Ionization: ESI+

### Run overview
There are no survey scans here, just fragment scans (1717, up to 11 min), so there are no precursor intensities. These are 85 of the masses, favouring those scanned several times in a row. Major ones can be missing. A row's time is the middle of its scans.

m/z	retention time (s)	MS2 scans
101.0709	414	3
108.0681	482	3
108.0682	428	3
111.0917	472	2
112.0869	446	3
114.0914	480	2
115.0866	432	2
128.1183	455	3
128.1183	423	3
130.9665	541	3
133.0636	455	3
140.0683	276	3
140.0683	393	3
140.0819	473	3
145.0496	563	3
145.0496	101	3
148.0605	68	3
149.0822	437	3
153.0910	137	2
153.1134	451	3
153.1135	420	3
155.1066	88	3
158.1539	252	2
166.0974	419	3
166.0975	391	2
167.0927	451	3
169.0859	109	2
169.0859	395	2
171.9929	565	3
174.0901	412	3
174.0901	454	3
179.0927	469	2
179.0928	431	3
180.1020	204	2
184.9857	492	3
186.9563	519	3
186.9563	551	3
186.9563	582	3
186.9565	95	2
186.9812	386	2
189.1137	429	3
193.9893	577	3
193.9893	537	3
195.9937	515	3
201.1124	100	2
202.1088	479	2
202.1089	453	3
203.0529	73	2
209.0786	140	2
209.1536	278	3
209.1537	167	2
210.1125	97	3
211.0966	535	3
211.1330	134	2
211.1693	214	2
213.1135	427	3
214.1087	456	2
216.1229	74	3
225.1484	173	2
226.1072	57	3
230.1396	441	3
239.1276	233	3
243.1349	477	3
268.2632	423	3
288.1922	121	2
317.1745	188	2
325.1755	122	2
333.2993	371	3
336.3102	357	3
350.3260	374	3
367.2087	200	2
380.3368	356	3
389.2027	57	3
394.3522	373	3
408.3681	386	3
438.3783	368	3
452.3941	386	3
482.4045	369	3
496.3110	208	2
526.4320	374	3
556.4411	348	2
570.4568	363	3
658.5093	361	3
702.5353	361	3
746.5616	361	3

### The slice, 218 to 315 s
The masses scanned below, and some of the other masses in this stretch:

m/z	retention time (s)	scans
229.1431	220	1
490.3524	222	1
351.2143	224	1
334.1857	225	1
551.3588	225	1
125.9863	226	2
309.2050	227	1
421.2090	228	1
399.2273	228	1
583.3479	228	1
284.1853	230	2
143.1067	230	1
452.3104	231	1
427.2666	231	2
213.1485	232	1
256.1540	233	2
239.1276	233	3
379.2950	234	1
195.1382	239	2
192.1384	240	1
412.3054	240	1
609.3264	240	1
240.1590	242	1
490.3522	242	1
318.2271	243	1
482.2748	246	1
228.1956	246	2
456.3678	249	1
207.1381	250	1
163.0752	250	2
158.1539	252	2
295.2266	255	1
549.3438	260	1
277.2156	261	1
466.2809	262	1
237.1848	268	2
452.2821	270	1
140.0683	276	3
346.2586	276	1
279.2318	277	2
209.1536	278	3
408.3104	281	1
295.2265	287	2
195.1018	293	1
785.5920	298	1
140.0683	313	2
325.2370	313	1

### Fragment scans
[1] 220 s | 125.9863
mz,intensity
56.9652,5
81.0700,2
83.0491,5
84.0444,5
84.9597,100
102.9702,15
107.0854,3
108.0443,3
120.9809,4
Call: Probably not a sample metabolite as such: calcium adduct ion, CaC3H4NO2+. (p = 0.65)

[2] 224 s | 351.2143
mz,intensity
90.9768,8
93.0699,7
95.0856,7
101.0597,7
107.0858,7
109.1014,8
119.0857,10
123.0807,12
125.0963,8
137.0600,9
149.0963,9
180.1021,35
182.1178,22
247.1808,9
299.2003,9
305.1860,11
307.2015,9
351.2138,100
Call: Best ion formula, uncertain: C18H32NaO5+. This ion alone may not settle the call.

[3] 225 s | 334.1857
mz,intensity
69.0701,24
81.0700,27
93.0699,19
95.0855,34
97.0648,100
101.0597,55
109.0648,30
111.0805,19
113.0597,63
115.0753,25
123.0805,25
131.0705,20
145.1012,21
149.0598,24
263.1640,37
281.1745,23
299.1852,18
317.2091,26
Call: C15H28NO7+; most likely C15H24O7 as [M+NH4]+. No structure assigned. A better scan would help confirm this. (p = 0.84).
Peak formulas, by exact mass: 149.0598 = C9H9O2+; 145.1012 = C11H13+; 131.0705 = C6H11O3+; 123.0805 = C8H11O+; 115.0753 = C6H11O2+; 113.0597 = C6H9O2+; 111.0805 = C7H11O+; 109.0648 = C7H9O+; 101.0597 = C5H9O2+; 97.0648 = C6H9O+; 95.0855 = C7H11+; 93.0699 = C7H9+; 81.0700 = C6H9+; 69.0701 = C5H9+

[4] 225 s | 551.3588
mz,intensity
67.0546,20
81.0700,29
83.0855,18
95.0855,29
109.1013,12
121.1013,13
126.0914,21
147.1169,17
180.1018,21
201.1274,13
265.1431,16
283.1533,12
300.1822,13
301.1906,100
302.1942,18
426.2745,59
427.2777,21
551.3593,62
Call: Best ion formula, uncertain: C31H51O8+. This ion alone may not settle the call. Much of the strong signal is not assigned to this ion.

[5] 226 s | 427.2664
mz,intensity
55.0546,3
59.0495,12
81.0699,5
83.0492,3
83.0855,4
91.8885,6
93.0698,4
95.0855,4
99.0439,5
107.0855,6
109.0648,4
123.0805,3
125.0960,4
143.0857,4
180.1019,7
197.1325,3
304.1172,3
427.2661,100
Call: Probably MG 18:1;O3, C21H40O7, as [M+Na]+. This ion alone may not settle the call. (p = 0.71).
Peak formulas, by exact mass: 427.2661 = C21H40NaO7+ (precursor); 197.1325 = C15H17+; 143.0857 = C11H11+; 125.0960 = C8H13O+; 123.0805 = C8H11O+; 109.0648 = C7H9O+; 107.0855 = C8H11+; 99.0439 = C5H7O2+; 95.0855 = C7H11+; 93.0698 = C7H9+; 83.0855 = C6H11+; 83.0492 = C5H7O+; 81.0699 = C6H9+; 59.0495 = C3H7O+; 55.0546 = C4H7+

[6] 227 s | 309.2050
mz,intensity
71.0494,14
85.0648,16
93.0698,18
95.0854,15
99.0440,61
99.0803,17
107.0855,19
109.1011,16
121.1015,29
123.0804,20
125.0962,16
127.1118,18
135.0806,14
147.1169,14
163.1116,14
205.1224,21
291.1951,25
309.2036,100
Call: Neutral losses: H2O to 291.1951. Ranked ion formulas (unconfirmed): C18H29O4+, score 0.90. If C18H29O4+: assigned ions: 291.1951 C18H27O3+, 205.1224 C13H17O2+, 163.1116 C11H15O+, 147.1169 C11H15+, 135.0806 C9H11O+, 127.1118 C8H15O+, 125.0962 C8H13O+, 123.0804 C8H11O+, 121.1015 C9H13+, 109.1011 C8H13+, 107.0855 C8H11+, 99.0803 C6H11O+, 99.0440 C5H7O2+, 95.0854 C7H11+, 93.0698 C7H9+, 85.0648 C5H9O+, 71.0494 C4H7O+. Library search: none. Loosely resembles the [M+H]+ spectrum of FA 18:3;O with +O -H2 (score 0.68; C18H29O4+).

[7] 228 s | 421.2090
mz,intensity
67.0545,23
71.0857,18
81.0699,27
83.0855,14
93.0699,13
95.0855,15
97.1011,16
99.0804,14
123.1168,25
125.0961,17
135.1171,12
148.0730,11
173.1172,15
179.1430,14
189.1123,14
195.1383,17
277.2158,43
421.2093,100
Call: C23H30N2NaO4+; most likely C23H30N2O4 as [M+Na]+. No structure assigned. This ion alone may not settle the call. (p = 0.79).
Peak formulas, by exact mass: 421.2093 = C23H30N2NaO4+ (precursor); 195.1383 = C12H19O2+; 189.1123 = C9H17O4+; 179.1430 = C12H19O+; 173.1172 = C9H17O3+; 148.0730 = C7H11NNaO+; 135.1171 = C10H15+; 125.0961 = C8H13O+; 123.1168 = C9H15+; 99.0804 = C6H11O+; 97.1011 = C7H13+; 95.0855 = C7H11+; 93.0699 = C7H9+; 83.0855 = C6H11+; 81.0699 = C6H9+; 71.0857 = C5H11+; 67.0545 = C5H7+

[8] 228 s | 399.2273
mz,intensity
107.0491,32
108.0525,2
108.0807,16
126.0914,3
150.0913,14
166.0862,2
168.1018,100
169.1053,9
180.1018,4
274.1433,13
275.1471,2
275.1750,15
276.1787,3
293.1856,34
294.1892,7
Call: Comes out with scan 7, and together they fit one molecule, C23H30N2O4, as [M+Na]+ there and [M+H]+ here. So this ion is probably C23H31N2O4+.
Peak formulas, by exact mass: 293.1856 = C16H25N2O3+; 275.1750 = C16H23N2O2+; 274.1433 = C16H20NO3+; 168.1018 = C9H14NO2+; 150.0913 = C9H12NO+; 108.0807 = C7H10N+; 107.0491 = C7H7O+

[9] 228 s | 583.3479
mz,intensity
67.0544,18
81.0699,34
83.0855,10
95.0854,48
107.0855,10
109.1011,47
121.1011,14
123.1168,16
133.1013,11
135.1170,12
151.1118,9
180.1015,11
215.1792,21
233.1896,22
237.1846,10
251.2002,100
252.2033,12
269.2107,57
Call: Best ion formula, uncertain: C31H51O10+. (p = 0.74).
Peak formulas, by exact mass: 269.2107 = C16H29O3+; 251.2002 = C16H27O2+; 237.1846 = C15H25O2+; 233.1896 = C16H25O+; 215.1792 = C16H23+; 151.1118 = C10H15O+; 135.1170 = C10H15+; 133.1013 = C10H13+; 123.1168 = C9H15+; 121.1011 = C9H13+; 109.1011 = C8H13+; 107.0855 = C8H11+; 95.0854 = C7H11+; 83.0855 = C6H11+; 81.0699 = C6H9+; 67.0544 = C5H7+

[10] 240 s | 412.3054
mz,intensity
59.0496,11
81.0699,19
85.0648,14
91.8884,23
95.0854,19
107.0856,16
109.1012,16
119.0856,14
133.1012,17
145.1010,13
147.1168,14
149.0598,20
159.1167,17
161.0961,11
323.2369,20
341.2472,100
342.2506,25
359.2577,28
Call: C23H42NO5+; most likely C23H38O5 as [M+NH4]+. No structure assigned. (p = 0.93).
Ranked candidates for C23H38O5 [M+NH4]+: CC(CCC(=O)O)C1CCC2C1C(O)CC1C2C(O)CC2CC(O)CCC21C: 9%; CC12CCC(O)CC1CC(O)C1C2CC(O)C2(C)C(CCCC(=O)O)CCC12: 7%; Norcholic acid, CC(CC(=O)O)C1CCC2C3C(O)CC4CC(O)CCC4(C)C3CC(O)C12C: 5%; Norhyocholic acid, CC(CC(=O)O)C1CCC2C3C(O)C(O)C4CC(O)CCC4(C)C3CCC12C: 4%; CC(CCC(=O)O)C1CCC2C3C(O)CC4CC(O)CCC4C3CC(O)C12C: 4%; other: 71%
Peak formulas, by exact mass: 359.2577 = C23H35O3+; 341.2472 = C23H33O2+; 323.2369 = C23H31O+; 161.0961 = C11H13O+; 159.1167 = C12H15+; 149.0598 = C9H9O2+; 147.1168 = C11H15+; 145.1010 = C11H13+; 133.1012 = C10H13+; 119.0856 = C9H11+; 109.1012 = C8H13+; 107.0856 = C8H11+; 95.0854 = C7H11+; 85.0648 = C5H9O+; 81.0699 = C6H9+; 59.0496 = C3H7O+

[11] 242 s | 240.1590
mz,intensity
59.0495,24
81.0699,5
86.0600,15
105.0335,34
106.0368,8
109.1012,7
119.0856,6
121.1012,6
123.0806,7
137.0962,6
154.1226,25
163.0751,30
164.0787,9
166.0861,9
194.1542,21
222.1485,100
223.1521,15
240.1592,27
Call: The ion is C13H22NO3+. (p = 0.98).
Peak formulas, by exact mass: 240.1592 = C13H22NO3+ (precursor); 222.1485 = C13H20NO2+; 194.1542 = C12H20NO+; 166.0861 = C9H12NO2+; 163.0751 = C10H11O2+; 154.1226 = C9H16NO+; 137.0962 = C9H13O+; 123.0806 = C8H11O+; 121.1012 = C9H13+; 119.0856 = C9H11+; 109.1012 = C8H13+; 105.0335 = C7H5O+; 86.0600 = C4H8NO+; 81.0699 = C6H9+; 59.0495 = C3H7O+

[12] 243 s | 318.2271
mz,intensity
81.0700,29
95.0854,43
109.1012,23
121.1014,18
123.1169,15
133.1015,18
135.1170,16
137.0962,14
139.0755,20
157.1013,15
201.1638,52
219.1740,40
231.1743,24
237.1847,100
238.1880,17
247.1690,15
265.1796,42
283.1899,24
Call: C16H32NO5+; most likely C16H28O5 as [M+NH4]+. No structure assigned. (p = 0.96).
Peak formulas, by exact mass: 283.1899 = C16H27O4+; 265.1796 = C16H25O3+; 247.1690 = C16H23O2+; 237.1847 = C15H25O2+; 219.1740 = C15H23O+; 201.1638 = C15H21+; 157.1013 = C12H13+; 139.0755 = C8H11O2+; 137.0962 = C9H13O+; 135.1170 = C10H15+; 133.1015 = C10H13+; 123.1169 = C9H15+; 121.1014 = C9H13+; 109.1012 = C8H13+; 95.0854 = C7H11+; 81.0700 = C6H9+

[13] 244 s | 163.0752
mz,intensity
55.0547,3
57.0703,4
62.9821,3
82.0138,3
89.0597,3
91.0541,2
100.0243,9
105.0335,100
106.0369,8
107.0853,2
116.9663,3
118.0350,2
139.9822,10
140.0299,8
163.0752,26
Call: The ion is C10H11O2+. Possibly formed in the source. (p = 0.94).
Peak formulas, by exact mass: 163.0752 = C10H11O2+ (precursor); 105.0335 = C7H5O+

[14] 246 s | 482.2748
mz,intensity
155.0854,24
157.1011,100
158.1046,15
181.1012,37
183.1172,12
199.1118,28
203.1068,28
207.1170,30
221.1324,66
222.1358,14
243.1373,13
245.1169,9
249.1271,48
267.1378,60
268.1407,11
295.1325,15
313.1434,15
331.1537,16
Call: C25H40NO8+; most likely C25H36O8 as [M+NH4]+. No structure assigned. (p = 0.97).
Peak formulas, by exact mass: 249.1271 = C18H17O+; 245.1169 = C15H17O3+; 243.1373 = C16H19O2+; 221.1324 = C17H17+; 207.1170 = C16H15+; 203.1068 = C13H15O2+; 199.1118 = C14H15O+; 183.1172 = C14H15+; 181.1012 = C14H13+; 157.1011 = C12H13+; 155.0854 = C12H11+

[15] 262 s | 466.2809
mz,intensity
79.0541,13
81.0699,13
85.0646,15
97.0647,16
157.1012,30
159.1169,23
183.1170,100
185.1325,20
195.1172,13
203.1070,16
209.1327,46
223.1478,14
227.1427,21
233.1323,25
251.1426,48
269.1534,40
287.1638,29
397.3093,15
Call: C25H40NO7+; most likely C25H36O7 as [M+NH4]+. No structure assigned. (p = 0.95).
Ranked candidates for C25H36O7 [M+NH4]+: CCC(C)(C)C(=O)OC1CC(C(=O)O)C=C2C=CC(C)C(CCC3CC(O)CC(=O)O3)C21: 26%; CCC(C)(C)C(=O)OC1(C(=O)O)CC=CC2=CCC(C)C(CCC3CC(O)CC(=O)O3)C21: 4%; other: 70%
Peak formulas, by exact mass: 287.1638 = C18H23O3+; 251.1426 = C18H19O+; 233.1323 = C18H17+; 227.1427 = C16H19O+; 223.1478 = C17H19+; 209.1327 = C16H17+; 203.1070 = C13H15O2+; 195.1172 = C15H15+; 185.1325 = C14H17+; 183.1170 = C14H15+; 159.1169 = C12H15+; 157.1012 = C12H13+; 97.0647 = C6H9O+; 85.0646 = C5H9O+; 81.0699 = C6H9+; 79.0541 = C6H7+

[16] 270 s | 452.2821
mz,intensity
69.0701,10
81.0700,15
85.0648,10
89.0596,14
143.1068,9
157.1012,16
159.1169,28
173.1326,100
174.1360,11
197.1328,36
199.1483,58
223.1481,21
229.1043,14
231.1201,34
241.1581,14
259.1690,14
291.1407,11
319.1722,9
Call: Ranked ion formulas (unconfirmed): C25H42NO4S+, score 0.65. If C25H42NO4S+: peaks explained: 319.1722 C19H27O2S+, 291.1407 C17H23O2S+, 259.1690 C17H23O2+, 241.1581 C17H21O+, 231.1201 C15H19S+, 229.1043 C15H17S+, 223.1481 C17H19+, 199.1483 C15H19+, 197.1328 C15H17+, 173.1326 C13H17+, 159.1169 C12H15+, 157.1012 C12H13+, 143.1068 C8H15O2+, 85.0648 C5H9O+, 81.0700 C6H9+, 69.0701 C5H9+. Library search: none.

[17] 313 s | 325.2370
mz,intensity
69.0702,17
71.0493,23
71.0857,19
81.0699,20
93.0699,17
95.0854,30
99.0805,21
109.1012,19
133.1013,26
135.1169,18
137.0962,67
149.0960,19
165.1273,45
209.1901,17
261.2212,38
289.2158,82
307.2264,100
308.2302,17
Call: C19H33O4+; most likely C19H32O4 as [M+H]+. No structure assigned. (p = 0.80).
Peak formulas, by exact mass: 307.2264 = C19H31O3+; 289.2158 = C19H29O2+; 261.2212 = C18H29O+; 209.1901 = C14H25O+; 165.1273 = C11H17O+; 149.0960 = C10H13O+; 137.0962 = C9H13O+; 135.1169 = C10H15+; 133.1013 = C10H13+; 109.1012 = C8H13+; 99.0805 = C6H11O+; 95.0854 = C7H11+; 93.0699 = C7H9+; 81.0699 = C6H9+; 71.0857 = C5H11+; 71.0493 = C4H7O+; 69.0702 = C5H9+

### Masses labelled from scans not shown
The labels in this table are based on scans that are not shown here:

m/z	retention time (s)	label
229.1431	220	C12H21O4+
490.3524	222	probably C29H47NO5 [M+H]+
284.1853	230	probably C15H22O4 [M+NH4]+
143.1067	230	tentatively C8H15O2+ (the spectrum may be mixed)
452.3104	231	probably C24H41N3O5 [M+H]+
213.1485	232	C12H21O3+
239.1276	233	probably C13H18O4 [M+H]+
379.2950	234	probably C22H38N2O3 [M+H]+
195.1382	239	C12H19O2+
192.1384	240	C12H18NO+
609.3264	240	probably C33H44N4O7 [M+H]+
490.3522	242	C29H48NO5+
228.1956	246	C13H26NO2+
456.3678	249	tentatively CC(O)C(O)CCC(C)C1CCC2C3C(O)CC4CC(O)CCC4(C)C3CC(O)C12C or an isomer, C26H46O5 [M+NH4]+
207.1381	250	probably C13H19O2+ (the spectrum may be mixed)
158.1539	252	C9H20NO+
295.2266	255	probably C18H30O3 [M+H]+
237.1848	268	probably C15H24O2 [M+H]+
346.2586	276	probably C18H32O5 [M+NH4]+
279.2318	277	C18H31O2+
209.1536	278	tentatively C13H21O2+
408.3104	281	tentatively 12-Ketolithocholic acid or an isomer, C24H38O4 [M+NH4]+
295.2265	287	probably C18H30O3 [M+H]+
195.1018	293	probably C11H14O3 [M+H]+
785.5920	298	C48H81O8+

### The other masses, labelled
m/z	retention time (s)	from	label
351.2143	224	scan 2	tentatively C18H32NaO5+
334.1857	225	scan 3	probably C15H24O7 [M+NH4]+
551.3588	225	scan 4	tentatively C31H51O8+ (the spectrum may be mixed)
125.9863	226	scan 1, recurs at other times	probably a calcium adduct ion (perhaps background, or a peak's tail)
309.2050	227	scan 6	unknown
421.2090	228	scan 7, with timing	probably [M+Na]+ of the molecule that gives 399.2273 (C23H30N2O4)
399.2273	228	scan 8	probably C23H30N2O4 [M+H]+
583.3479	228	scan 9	tentatively C31H51O10+
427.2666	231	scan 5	likely MG 18:1;O3, C21H40O7 [M+Na]+
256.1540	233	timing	probably [M+NH4]+ of the molecule that gives 239.1276 (C13H18O4)
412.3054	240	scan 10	probably C23H38O5 [M+NH4]+
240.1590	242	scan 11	C13H22NO3+
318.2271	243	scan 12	probably C16H28O5 [M+NH4]+
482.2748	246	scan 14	probably C25H36O8 [M+NH4]+
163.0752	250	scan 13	C10H11O2+
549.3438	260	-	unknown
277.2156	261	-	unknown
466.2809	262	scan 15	probably C25H36O7 [M+NH4]+
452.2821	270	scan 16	unknown
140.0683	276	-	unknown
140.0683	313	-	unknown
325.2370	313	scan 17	probably C19H32O4 [M+H]+

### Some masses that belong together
- At 228 s, 2 masses probably come from one molecule, C23H30N2O4: 399.2273 [M+H]+ and 421.2090 [M+Na]+.
- At 233 s, 2 masses probably come from one molecule, C13H18O4: 239.1276 [M+H]+ and 256.1540 [M+NH4]+.